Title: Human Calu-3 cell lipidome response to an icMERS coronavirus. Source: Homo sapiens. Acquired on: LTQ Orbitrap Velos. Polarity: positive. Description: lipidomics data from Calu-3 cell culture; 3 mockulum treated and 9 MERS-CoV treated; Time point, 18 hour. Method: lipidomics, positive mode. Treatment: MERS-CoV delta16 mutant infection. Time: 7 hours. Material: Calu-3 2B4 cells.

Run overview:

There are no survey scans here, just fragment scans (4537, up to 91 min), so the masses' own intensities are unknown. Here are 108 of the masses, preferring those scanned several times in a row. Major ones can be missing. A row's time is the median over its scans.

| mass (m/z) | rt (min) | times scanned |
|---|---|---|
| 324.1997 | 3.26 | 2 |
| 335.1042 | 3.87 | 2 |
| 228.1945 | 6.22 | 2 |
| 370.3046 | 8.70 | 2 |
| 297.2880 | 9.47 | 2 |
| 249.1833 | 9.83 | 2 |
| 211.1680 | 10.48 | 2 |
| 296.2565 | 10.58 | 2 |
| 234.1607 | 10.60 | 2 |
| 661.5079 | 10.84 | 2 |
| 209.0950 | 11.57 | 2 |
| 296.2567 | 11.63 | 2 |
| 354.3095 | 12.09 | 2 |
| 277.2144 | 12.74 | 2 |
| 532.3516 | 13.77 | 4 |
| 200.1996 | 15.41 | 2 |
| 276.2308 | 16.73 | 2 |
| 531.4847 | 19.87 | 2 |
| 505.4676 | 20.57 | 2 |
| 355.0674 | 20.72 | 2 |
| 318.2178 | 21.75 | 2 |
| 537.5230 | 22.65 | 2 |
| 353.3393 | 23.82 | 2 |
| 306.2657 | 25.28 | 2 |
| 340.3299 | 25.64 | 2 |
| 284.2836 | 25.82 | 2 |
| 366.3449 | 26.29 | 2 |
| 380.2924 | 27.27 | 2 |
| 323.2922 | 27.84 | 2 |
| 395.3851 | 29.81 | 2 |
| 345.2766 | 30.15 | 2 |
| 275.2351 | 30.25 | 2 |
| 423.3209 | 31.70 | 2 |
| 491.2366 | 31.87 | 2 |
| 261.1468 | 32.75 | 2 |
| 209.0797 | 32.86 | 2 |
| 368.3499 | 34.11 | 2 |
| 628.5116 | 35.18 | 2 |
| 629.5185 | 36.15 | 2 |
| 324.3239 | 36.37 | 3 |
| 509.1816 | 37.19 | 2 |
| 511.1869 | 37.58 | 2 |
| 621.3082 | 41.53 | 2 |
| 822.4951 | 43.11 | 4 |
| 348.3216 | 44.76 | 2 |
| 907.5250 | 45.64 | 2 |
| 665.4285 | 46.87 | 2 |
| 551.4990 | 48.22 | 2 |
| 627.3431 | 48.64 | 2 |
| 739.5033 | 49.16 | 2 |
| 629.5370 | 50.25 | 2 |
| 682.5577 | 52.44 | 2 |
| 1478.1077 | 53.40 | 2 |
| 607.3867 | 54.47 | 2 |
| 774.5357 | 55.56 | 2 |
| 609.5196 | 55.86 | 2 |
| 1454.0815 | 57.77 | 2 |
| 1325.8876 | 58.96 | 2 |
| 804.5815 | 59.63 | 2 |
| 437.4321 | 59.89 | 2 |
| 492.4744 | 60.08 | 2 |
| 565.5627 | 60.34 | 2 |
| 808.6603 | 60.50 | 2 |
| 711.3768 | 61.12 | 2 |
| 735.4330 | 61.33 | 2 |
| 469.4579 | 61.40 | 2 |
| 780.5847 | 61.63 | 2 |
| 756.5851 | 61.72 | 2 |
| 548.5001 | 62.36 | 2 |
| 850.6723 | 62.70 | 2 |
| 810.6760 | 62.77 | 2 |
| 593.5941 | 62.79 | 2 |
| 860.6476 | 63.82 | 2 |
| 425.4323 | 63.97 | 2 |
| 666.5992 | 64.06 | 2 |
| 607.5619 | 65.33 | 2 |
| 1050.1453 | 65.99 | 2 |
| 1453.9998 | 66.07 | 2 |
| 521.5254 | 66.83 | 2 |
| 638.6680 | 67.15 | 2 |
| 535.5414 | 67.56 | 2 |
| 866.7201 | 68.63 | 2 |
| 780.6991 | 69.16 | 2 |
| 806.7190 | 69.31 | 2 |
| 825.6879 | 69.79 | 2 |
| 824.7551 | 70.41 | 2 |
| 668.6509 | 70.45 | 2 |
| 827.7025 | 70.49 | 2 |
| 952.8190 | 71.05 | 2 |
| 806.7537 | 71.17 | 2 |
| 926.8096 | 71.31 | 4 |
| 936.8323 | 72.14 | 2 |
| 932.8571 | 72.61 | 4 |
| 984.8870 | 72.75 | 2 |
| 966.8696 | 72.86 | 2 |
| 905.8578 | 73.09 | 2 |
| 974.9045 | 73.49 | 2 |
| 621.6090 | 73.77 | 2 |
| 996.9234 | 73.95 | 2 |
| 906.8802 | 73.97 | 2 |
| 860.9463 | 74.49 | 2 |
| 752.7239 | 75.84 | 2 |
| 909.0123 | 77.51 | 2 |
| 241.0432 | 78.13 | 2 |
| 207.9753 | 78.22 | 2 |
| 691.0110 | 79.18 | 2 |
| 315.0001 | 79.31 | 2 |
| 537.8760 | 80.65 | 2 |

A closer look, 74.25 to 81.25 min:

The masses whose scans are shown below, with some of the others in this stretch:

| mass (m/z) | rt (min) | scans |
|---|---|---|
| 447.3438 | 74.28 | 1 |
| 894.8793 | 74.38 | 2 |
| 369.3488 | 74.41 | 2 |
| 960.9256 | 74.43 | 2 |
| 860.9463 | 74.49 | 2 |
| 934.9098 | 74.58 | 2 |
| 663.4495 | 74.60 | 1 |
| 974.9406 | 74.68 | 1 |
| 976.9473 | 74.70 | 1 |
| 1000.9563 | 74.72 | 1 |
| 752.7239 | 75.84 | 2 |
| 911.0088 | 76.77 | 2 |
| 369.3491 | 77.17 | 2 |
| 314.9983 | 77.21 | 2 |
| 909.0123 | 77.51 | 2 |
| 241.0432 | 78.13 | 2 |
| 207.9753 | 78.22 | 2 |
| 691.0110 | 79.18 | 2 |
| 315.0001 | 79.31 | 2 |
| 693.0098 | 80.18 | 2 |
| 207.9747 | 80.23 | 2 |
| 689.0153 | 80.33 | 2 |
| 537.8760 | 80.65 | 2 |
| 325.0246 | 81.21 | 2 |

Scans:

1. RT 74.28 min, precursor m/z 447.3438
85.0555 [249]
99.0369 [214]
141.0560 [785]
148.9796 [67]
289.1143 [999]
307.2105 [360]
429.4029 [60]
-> Best ion formula, uncertain: C28H47O4+. A better scan would help confirm this. Much of the strong signal is not assigned to this ion.

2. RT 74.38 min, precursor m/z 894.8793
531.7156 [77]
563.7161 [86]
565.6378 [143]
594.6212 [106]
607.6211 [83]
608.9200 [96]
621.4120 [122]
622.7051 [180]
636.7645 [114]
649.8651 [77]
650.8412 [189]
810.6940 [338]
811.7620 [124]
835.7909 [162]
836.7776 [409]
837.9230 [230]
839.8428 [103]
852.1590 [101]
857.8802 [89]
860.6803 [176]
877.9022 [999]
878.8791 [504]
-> Best ion formula, uncertain: C57H116NO5+. A better scan would help confirm this. Much of the strong signal is not assigned to this ion.

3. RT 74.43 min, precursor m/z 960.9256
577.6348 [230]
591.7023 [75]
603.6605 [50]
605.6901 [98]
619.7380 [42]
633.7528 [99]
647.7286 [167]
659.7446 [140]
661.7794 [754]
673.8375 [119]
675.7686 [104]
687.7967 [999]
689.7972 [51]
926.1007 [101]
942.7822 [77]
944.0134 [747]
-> Best ion formula, uncertain: C62H122NO5+. A better scan would help confirm this.

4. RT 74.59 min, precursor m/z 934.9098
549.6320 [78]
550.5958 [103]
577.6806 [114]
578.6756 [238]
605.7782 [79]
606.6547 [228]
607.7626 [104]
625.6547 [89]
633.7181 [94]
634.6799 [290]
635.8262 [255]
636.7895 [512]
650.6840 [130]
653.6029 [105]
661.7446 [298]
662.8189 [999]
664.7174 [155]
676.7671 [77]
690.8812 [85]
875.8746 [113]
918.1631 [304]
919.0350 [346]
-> Best ion formula, uncertain: C60H120NO5+.

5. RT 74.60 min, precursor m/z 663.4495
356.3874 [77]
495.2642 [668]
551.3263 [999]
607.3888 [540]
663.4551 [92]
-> Tentatively Tris(2,4-di-tert-butylphenyl)phosphate, CC(C)(C)c1ccc(OP(=O)(Oc2ccc(C(C)(C)C)cc2C(C)(C)C)Oc2ccc(C(C)(C)C)cc2C(C)(C)C)c(C(C)(C)C)c1 (C42H63O4P, [M+H]+).
Annotated peaks: 663.4551: C42H64O4P+ (precursor); 607.3888: C38H56O4P+ (loss of C4H8); 551.3263: C34H48O4P+; 495.2642: C30H40O4P+
Possible structures for C42H63O4P [M+H]+ (probability): 0.53 Tris(2,4-di-tert-butylphenyl)phosphate, CC(C)(C)c1ccc(OP(=O)(Oc2ccc(C(C)(C)C)cc2C(C)(C)C)Oc2ccc(C(C)(C)C)cc2C(C)(C)C)c(C(C)(C)C)c1; 0.04 tris(3,5-ditert-butylphenyl) phosphate, CC(C)(C)c1cc(OP(=O)(Oc2cc(C(C)(C)C)cc(C(C)(C)C)c2)Oc2cc(C(C)(C)C)cc(C(C)(C)C)c2)cc(C(C)(C)C)c1; 0.43 not listed

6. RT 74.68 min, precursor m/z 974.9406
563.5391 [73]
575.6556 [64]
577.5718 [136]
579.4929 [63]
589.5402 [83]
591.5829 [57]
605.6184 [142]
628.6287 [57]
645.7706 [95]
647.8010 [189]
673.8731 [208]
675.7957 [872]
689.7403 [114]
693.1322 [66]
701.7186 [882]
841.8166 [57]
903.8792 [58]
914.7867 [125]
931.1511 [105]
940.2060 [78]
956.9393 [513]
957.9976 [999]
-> Ion C63H124NO5+, likely [M+H]+ of C63H123NO5; structure open.

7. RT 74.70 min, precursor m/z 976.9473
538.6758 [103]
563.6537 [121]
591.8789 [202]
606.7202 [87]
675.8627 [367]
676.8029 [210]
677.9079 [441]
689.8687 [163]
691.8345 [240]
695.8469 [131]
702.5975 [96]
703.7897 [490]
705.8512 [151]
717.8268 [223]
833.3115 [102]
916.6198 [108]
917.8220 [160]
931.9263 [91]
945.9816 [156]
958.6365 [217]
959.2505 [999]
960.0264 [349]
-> Best ion formula, uncertain: C63H124NO5+. The selected precursor is its M+2 isotope peak.

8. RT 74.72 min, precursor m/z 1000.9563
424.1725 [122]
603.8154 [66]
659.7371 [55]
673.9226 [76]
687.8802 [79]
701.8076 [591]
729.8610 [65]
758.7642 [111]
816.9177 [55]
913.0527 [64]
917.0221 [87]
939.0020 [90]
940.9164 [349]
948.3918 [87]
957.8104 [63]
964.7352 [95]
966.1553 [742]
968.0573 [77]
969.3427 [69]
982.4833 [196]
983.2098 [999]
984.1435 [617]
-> Best ion formula, uncertain: C65H126NO5+. A better scan would help confirm this.

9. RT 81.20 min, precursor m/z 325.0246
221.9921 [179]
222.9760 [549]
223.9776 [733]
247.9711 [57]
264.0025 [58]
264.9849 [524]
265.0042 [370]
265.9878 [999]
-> Likely metal adduct ion.

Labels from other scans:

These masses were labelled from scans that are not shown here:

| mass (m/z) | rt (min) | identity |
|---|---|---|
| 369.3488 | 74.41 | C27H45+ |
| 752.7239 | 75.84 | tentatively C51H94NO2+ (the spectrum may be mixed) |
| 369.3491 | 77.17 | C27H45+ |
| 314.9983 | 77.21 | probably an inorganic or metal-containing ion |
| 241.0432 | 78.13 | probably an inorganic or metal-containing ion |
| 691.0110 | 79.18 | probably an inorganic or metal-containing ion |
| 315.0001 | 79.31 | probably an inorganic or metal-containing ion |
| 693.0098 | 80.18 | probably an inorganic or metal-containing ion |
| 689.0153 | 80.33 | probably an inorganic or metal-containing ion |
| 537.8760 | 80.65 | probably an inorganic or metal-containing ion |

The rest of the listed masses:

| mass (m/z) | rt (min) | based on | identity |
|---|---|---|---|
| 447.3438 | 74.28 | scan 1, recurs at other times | tentatively C28H47O4+ (the spectrum may be mixed) (perhaps background, or a peak's tail) |
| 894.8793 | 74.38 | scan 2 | tentatively C57H116NO5+ (the spectrum may be mixed) |
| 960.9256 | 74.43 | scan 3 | tentatively C62H122NO5+ |
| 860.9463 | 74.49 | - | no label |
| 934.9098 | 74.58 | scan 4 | tentatively C60H120NO5+ |
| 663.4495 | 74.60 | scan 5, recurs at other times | tentatively Tris(2,4-di-tert-butylphenyl)phosphate, C42H63O4P [M+H]+, usually a lab contaminant (perhaps background, or a peak's tail) |
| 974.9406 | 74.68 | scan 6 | probably C63H123NO5 [M+H]+ |
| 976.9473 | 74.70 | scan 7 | perhaps an isotope peak of C63H124NO5+ |
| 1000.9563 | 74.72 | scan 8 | tentatively C65H126NO5+ |
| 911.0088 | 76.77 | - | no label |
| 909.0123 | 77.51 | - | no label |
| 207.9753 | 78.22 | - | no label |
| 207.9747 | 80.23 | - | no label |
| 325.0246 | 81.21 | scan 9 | probably a metal adduct ion |